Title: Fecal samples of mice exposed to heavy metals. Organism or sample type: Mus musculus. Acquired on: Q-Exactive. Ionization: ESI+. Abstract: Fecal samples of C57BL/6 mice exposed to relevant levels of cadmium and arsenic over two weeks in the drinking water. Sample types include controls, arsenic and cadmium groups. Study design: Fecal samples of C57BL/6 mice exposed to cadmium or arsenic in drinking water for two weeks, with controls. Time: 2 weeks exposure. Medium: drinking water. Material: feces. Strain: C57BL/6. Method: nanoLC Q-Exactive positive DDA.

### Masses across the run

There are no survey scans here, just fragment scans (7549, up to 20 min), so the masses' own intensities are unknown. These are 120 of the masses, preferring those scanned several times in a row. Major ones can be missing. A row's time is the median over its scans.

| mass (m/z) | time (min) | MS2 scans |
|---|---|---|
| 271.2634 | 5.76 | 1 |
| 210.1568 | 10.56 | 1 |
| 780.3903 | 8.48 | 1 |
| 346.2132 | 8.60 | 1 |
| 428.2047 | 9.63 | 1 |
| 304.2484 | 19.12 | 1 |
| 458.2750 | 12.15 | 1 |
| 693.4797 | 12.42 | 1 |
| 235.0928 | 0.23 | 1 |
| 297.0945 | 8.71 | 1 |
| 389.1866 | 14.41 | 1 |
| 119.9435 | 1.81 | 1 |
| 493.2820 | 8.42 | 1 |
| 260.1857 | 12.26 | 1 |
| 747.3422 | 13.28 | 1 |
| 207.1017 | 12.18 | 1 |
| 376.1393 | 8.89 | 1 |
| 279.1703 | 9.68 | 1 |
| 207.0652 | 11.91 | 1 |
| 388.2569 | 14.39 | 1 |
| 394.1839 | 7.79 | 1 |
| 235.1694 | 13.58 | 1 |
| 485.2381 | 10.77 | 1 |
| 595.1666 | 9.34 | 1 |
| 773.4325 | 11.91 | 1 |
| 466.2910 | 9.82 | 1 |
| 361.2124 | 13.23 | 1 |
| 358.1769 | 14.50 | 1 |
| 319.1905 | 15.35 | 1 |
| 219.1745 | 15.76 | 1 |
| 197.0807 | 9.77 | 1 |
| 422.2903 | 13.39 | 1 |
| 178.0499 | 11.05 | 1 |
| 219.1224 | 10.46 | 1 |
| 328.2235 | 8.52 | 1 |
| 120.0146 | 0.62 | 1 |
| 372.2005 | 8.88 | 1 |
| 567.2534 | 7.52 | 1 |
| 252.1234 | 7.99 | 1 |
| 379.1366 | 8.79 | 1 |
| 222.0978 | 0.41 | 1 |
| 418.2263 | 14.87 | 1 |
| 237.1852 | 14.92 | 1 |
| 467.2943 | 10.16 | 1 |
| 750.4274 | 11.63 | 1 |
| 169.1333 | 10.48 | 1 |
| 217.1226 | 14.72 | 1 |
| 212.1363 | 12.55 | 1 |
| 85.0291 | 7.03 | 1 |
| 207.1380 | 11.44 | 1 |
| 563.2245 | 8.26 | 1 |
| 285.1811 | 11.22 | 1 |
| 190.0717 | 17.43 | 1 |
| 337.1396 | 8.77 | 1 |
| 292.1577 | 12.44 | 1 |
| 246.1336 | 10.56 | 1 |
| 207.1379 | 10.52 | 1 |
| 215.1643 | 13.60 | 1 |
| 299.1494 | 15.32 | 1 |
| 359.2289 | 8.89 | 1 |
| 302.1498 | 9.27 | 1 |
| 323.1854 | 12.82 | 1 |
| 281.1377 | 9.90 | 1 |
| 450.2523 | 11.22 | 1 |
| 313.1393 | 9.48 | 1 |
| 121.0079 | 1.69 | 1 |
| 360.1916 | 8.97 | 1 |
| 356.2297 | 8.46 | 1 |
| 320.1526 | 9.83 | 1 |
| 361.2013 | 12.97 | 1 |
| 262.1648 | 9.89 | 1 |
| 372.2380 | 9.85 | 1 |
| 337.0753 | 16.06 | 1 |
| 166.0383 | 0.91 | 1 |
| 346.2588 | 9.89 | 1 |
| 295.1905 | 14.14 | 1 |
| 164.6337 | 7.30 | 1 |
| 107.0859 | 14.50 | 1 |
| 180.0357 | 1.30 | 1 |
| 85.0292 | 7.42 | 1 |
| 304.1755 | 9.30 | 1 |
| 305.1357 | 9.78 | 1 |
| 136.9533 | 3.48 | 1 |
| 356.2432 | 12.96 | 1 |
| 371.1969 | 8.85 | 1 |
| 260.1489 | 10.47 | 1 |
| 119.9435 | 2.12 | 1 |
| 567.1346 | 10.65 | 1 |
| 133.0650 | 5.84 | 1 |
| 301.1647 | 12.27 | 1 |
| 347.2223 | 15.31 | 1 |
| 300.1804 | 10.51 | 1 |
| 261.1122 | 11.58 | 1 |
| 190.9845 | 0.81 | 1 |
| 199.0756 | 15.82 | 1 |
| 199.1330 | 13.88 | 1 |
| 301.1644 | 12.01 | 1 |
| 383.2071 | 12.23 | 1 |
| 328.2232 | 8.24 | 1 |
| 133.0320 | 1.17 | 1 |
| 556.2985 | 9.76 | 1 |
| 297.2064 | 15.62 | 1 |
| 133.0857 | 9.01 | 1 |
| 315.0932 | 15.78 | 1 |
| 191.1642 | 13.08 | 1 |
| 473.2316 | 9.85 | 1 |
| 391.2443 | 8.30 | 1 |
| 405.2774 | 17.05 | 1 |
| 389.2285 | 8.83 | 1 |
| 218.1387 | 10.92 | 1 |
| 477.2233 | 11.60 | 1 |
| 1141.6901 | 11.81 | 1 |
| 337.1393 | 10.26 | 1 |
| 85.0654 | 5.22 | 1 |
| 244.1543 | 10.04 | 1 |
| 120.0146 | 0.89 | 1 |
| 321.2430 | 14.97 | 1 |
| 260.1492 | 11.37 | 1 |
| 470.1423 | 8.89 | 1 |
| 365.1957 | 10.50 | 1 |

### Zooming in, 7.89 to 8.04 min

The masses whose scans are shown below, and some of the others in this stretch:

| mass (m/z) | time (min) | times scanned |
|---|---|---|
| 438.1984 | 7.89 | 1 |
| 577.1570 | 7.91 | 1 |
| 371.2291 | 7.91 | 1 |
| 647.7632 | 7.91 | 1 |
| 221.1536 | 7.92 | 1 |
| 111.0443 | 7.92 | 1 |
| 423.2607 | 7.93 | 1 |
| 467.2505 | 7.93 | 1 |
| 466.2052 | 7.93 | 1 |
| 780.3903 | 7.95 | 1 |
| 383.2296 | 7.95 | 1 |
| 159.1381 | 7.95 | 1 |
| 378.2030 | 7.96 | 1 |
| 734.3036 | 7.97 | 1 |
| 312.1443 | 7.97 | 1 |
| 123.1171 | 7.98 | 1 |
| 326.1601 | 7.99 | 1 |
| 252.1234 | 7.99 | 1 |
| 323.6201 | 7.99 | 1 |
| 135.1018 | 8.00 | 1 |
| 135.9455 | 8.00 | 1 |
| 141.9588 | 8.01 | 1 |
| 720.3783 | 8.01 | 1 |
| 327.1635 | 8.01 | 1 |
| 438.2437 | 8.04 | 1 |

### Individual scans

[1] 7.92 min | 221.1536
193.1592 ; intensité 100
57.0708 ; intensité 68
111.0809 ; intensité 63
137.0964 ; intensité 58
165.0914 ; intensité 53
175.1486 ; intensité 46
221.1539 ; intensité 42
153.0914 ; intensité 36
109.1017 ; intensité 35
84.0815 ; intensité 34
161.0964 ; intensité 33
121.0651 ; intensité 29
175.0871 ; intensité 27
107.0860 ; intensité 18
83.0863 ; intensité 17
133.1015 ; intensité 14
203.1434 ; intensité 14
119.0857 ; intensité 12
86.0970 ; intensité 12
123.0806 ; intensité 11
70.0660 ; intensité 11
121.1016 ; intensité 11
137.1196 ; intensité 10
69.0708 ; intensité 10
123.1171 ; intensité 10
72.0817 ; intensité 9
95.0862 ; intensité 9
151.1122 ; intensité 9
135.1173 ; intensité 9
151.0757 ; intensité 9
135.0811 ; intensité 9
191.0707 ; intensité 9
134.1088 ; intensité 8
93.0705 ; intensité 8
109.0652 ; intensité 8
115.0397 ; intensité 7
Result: Possibly a dimer of the ion at 111.0809. Losses from the precursor: CO to 193.1592, CH2O2 to 175.1486, C4H8 to 165.0914, C5H8 to 153.0914. Fragments with one fitting formula: 111.0809 C7H11O+, 109.1017 C8H13+, 107.0860 C8H11+, 84.0815 C5H10N+, 57.0708 C4H9+. Possible markers: 84.0815 (lysine or pipecolate immonium). Formula: undetermined. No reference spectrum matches.

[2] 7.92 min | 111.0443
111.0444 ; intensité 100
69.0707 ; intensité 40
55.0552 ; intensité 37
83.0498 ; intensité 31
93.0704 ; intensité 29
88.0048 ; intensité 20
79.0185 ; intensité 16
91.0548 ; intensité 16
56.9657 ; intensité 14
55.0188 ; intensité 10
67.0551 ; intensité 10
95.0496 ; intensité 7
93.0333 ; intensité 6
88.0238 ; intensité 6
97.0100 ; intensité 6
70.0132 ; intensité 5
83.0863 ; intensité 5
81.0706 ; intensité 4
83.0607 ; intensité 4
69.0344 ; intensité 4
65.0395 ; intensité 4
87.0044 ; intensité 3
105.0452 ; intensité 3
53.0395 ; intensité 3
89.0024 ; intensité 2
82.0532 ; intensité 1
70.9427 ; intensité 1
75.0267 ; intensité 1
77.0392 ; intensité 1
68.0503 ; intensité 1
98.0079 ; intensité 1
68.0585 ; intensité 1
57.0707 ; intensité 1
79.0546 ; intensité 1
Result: Losses from the precursor: H2O to 93.0333, CO to 83.0498, CH4O to 79.0185, CO2 to 67.0551. Ion C6H7O2+, likely [M+H]+ of C6H6O2; structure open.

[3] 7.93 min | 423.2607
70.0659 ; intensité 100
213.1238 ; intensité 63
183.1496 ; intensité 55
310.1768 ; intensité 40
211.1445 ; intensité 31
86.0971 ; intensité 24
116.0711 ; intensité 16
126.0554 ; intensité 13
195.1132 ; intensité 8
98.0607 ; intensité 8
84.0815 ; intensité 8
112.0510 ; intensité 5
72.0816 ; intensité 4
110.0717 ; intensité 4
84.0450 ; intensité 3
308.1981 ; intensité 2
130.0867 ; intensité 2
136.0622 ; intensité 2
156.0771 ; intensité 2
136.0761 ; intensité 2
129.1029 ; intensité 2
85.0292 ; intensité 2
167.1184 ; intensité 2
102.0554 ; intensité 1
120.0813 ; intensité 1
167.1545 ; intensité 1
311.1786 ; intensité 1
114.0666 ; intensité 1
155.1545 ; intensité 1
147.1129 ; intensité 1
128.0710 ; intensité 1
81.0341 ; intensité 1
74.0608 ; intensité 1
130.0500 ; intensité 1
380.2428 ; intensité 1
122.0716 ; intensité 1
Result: Ion C21H35N4O5+, likely [M+H]+ of C21H34N4O5; structure open. Class: Polypeptides.
Candidates for C21H34N4O5 [M+H]+, with the chance of each:
CC(C)CC(N)C(=O)N1CCCC1C(=O)N1CCCC1C(=O)N1CCCC1C(=O)O (in silico) (12%)
CCC(C)C(N)C(=O)N1CCCC1C(=O)N1CCCC1C(=O)N1CCCC1C(=O)O (in silico) (9%)
none of these (79%)

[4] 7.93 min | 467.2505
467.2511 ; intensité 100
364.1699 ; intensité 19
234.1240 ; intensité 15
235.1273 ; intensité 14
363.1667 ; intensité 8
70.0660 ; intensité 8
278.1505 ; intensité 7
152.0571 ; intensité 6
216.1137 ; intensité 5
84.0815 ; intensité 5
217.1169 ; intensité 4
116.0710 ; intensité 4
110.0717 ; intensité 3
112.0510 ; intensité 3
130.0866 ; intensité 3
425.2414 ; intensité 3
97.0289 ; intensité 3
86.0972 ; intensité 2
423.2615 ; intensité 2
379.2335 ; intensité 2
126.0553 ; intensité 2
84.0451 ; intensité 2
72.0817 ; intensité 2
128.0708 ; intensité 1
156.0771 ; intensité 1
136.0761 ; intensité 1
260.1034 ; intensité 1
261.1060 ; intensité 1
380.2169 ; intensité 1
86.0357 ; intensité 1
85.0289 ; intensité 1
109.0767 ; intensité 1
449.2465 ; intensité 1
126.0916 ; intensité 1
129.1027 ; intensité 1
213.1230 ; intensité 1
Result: Losses from the precursor: C2H2O to 425.2414, CO2 to 423.2615. Ion C22H35N4O7+, likely [M+H]+ of C22H34N4O7; structure open. A better scan would help confirm this.

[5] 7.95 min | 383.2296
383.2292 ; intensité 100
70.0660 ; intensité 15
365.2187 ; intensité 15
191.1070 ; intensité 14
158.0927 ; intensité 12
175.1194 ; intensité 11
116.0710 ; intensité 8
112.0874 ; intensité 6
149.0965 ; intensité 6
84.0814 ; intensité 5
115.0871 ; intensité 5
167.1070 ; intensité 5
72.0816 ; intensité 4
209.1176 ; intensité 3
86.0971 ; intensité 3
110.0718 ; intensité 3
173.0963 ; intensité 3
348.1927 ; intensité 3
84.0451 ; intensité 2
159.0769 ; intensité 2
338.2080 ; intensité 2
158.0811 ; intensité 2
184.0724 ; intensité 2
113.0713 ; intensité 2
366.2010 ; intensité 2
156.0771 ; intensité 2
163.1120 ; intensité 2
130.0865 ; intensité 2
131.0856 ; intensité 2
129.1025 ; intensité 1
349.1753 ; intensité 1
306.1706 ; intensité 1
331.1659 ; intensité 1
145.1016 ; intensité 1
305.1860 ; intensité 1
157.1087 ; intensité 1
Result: Losses from the precursor: H2O + NH3 to 348.1927, CH3NO to 338.2080. Ion C18H31N4O5+, likely [M+H]+ of C18H30N4O5; structure open. A better scan would help confirm this.

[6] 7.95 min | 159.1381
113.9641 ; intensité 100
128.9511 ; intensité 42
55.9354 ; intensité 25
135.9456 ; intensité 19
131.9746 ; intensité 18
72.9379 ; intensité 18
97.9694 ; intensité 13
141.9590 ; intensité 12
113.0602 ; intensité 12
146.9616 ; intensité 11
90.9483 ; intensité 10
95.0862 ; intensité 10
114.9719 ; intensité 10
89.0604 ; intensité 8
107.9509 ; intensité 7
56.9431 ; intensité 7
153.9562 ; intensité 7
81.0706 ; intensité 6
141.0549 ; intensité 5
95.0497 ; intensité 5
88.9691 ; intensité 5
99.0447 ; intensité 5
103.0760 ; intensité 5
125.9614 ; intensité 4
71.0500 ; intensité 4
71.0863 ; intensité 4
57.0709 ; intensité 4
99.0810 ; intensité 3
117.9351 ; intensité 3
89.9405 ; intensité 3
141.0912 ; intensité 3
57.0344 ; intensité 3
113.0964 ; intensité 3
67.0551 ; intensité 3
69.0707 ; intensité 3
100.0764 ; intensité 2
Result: Ion C9H19O2+, likely [M+H]+ of C9H18O2; structure open. Some main peaks are unassigned, so the spectrum may be mixed.

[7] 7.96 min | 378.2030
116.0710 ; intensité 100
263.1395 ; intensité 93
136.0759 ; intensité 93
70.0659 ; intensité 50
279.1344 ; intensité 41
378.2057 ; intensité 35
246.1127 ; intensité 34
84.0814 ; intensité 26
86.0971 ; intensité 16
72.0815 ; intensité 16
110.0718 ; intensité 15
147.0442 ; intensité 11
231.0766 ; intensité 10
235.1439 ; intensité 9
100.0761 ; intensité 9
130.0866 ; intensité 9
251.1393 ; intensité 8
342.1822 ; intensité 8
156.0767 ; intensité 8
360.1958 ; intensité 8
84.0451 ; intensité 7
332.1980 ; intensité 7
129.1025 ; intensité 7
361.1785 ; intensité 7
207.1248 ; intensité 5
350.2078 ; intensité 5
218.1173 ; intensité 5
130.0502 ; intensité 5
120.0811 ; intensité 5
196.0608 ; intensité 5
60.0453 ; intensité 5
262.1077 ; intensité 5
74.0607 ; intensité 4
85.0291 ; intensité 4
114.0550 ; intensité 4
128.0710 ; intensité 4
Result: Tentatively Val-Tyr-Pro, CC(C)C(N)C(=O)NC(Cc1ccc(O)cc1)C(=O)N1CCCC1C(=O)O or a related isomer (C19H27N3O5, [M+H]+). Class: Carboxylic acids and derivatives.
Candidates for C19H27N3O5 [M+H]+, with the chance of each:
Val-Tyr-Pro, CC(C)C(N)C(=O)NC(Cc1ccc(O)cc1)C(=O)N1CCCC1C(=O)O (8%)
Tyr-Val-Pro, CC(C)C(NC(=O)C(N)Cc1ccc(O)cc1)C(=O)N1CCCC1C(=O)O (7%)
none of these (85%)

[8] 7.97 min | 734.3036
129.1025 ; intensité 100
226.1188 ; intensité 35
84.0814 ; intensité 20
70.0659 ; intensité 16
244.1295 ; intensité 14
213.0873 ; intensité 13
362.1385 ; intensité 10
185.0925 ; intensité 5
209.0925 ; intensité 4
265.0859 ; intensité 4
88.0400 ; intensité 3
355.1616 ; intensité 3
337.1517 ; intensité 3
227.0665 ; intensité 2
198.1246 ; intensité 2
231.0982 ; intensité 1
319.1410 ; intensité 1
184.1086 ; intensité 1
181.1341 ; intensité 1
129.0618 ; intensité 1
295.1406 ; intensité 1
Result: The ion is C29H48N7O13S+. Class: Polypeptides.

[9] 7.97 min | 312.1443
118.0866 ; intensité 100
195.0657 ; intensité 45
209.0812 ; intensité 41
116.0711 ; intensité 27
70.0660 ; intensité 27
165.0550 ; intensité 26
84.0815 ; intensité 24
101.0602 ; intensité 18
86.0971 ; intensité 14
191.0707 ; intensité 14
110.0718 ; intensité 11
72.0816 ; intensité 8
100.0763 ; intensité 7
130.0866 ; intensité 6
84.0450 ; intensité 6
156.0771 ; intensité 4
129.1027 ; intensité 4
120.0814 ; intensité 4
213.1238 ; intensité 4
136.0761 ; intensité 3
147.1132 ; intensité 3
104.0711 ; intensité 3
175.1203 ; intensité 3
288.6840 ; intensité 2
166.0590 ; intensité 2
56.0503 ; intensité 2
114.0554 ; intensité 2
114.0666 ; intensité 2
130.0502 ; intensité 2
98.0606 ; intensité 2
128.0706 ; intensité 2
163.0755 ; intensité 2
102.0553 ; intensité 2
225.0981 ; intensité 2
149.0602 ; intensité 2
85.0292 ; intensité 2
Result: Ion formula probably C15H22NO6+.

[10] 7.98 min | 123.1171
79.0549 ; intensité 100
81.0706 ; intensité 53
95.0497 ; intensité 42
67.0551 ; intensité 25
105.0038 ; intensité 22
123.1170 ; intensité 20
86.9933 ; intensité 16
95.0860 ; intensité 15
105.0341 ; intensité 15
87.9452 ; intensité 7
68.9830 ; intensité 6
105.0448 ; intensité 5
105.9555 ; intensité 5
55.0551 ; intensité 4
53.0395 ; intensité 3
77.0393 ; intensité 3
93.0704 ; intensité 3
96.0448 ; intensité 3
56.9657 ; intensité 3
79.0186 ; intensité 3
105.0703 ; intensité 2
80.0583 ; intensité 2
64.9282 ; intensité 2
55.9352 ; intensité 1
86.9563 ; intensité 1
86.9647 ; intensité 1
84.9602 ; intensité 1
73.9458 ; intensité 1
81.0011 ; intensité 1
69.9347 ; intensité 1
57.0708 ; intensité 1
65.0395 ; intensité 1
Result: Losses from the precursor: C2H4 to 95.0860, C3H6 to 81.0706, C4H8 to 67.0551. The ion is C9H15+. A better scan would help confirm this.

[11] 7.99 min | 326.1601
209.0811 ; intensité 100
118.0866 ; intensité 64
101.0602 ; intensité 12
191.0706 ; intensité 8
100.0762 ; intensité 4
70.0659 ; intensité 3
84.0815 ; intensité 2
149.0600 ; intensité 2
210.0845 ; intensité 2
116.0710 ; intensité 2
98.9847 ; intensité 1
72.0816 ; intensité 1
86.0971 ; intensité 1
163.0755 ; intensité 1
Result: The ion is C16H24NO6+.

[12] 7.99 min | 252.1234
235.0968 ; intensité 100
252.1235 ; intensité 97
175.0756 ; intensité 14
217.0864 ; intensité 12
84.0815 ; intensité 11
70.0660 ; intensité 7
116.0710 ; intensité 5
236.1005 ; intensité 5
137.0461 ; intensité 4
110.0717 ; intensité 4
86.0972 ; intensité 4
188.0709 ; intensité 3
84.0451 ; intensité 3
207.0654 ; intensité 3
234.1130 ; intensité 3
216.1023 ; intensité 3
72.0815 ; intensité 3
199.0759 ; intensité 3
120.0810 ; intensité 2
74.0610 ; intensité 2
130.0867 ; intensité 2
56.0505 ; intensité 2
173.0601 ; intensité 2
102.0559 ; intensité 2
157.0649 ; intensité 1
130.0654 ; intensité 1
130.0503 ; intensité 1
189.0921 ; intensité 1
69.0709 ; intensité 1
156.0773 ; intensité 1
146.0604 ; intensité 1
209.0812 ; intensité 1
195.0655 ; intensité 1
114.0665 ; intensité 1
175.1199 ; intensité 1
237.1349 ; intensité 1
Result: The ion is C13H18NO4+.

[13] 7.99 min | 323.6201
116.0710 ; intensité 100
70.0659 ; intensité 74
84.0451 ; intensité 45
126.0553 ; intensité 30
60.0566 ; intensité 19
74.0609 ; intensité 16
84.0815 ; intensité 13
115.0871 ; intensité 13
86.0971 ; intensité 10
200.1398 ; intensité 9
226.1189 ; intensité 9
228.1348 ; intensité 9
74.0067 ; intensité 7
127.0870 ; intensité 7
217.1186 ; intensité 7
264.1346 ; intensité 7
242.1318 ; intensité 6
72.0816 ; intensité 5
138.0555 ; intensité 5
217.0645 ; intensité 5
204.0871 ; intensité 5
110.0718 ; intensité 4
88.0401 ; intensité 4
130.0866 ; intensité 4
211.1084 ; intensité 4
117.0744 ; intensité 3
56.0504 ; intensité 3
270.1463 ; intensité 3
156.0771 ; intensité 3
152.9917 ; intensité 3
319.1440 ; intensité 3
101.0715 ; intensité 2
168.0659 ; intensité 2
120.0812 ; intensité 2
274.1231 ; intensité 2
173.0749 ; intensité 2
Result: Fragments with one fitting formula: 116.0710 C5H10NO2+, 84.0815 C5H10N+, 84.0451 C4H6NO+, 74.0609 C3H8NO+, 70.0659 C4H8N+. Possible markers: 84.0451 (glutamate or glutamine fragment), 70.0659 (proline immonium). Formula: undetermined. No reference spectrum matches.

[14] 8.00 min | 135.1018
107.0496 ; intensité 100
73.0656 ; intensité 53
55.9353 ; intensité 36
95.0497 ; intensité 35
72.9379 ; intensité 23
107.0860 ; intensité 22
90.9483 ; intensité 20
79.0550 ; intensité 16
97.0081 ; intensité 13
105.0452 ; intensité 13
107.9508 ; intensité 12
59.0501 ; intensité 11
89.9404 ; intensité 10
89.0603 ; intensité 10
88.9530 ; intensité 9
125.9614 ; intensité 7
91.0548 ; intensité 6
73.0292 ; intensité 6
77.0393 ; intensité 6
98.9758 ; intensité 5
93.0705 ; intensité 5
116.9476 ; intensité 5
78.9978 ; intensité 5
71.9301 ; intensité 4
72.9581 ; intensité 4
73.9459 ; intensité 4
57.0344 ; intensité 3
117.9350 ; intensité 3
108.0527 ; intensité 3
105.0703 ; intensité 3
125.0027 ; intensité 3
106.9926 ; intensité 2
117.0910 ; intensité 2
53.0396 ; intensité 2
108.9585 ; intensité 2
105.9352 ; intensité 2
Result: Ion C6H15O3+, likely [M+H]+ of C6H14O3; structure open. Some main peaks are unassigned, so the spectrum may be mixed.

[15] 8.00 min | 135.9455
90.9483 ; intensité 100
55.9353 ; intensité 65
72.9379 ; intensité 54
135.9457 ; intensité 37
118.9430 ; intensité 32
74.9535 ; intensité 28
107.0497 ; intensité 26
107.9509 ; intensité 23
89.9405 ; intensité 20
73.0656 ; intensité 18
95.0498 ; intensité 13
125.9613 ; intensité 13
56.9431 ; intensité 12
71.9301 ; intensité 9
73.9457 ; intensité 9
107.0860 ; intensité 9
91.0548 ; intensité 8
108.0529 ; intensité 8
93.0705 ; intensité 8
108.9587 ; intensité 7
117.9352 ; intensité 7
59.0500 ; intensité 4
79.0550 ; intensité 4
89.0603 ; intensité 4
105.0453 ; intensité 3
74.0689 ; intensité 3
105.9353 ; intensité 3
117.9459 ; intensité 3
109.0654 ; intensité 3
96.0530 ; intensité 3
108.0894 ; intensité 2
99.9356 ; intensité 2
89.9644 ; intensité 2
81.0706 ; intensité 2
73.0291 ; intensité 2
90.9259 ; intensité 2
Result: Reads as inorganic or metal-containing ion.

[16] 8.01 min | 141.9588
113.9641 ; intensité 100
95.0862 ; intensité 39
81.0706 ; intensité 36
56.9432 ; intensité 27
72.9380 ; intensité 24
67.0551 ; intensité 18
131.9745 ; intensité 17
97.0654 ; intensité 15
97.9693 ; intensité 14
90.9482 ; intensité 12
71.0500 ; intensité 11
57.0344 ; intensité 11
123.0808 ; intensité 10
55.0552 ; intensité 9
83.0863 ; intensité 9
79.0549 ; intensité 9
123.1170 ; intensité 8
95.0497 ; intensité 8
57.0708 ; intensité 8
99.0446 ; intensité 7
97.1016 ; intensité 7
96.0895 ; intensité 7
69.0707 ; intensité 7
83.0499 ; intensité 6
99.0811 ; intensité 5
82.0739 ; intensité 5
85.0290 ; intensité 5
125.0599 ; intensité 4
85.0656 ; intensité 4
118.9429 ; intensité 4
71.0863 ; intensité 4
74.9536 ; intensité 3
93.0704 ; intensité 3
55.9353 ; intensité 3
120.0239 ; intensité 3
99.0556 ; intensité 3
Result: Reads as iron adduct ion (FeC3H4NO2+).

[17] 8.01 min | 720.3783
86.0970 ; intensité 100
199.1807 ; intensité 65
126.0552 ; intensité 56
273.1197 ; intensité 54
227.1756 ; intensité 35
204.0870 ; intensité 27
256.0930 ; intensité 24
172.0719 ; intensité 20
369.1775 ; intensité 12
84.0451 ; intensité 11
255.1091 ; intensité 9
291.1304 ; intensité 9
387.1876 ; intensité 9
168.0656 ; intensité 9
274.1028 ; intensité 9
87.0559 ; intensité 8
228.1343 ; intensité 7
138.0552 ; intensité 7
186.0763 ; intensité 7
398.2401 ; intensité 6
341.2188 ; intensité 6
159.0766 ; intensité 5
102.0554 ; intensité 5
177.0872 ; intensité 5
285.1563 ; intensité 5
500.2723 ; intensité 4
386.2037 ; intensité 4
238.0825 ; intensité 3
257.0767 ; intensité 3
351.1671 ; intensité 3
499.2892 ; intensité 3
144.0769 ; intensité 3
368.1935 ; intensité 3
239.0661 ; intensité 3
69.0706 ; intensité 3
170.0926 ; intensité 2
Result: Ion C30H54N7O13+, likely [M+H]+ of C30H53N7O13; structure open.

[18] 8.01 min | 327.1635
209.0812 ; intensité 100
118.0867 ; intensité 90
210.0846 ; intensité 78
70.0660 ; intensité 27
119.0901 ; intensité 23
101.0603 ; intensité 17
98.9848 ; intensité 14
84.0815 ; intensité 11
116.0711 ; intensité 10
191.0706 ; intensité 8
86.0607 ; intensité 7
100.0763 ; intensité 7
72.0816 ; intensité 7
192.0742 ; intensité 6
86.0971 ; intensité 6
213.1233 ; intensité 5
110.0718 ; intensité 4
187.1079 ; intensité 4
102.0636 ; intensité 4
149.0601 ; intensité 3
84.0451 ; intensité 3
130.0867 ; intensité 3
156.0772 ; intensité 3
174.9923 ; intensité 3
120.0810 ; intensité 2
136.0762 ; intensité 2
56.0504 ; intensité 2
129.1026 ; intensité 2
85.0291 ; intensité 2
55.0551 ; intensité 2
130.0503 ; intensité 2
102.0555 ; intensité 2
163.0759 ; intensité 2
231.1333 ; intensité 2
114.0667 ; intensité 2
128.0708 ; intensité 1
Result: The ion is C16H24NO6+. The selected precursor is its M+1 isotope peak.

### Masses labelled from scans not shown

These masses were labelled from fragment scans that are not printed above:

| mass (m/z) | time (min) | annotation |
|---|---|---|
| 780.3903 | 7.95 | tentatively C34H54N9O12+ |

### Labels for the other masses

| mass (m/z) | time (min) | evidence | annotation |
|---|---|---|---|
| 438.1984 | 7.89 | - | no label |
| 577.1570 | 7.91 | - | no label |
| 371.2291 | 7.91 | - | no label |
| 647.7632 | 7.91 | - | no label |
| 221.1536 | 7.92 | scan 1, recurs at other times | no label (perhaps background, or a peak's tail) |
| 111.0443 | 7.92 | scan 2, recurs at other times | probably C6H6O2 [M+H]+ (perhaps background, or a peak's tail) |
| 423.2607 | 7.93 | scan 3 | probably C21H34N4O5 [M+H]+ |
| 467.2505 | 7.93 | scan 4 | probably C22H34N4O7 [M+H]+ |
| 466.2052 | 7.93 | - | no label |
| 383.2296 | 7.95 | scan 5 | probably C18H30N4O5 [M+H]+ |
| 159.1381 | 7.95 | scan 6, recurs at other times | probably C9H18O2 [M+H]+ (the spectrum may be mixed) (perhaps background, or a peak's tail) |
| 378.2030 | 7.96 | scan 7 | tentatively Val-Tyr-Pro or an isomer, C19H27N3O5 [M+H]+ |
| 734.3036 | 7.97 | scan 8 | C29H48N7O13S+ |
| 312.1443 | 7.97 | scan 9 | tentatively C15H22NO6+ |
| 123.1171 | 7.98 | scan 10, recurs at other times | probably C9H15+ (perhaps background, or a peak's tail) |
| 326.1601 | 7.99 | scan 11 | C16H24NO6+ |
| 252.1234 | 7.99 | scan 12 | C13H18NO4+ |
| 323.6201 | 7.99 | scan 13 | no label |
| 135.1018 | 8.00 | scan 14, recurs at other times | probably C6H14O3 [M+H]+ (the spectrum may be mixed) (perhaps background, or a peak's tail) |
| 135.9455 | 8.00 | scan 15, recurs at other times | probably an inorganic or metal-containing ion (perhaps background, or a peak's tail) |
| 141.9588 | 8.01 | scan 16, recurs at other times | probably an iron adduct ion (perhaps background, or a peak's tail) |
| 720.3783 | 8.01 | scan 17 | probably C30H53N7O13 [M+H]+ |
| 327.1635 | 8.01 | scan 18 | perhaps an isotope peak of C16H24NO6+ |
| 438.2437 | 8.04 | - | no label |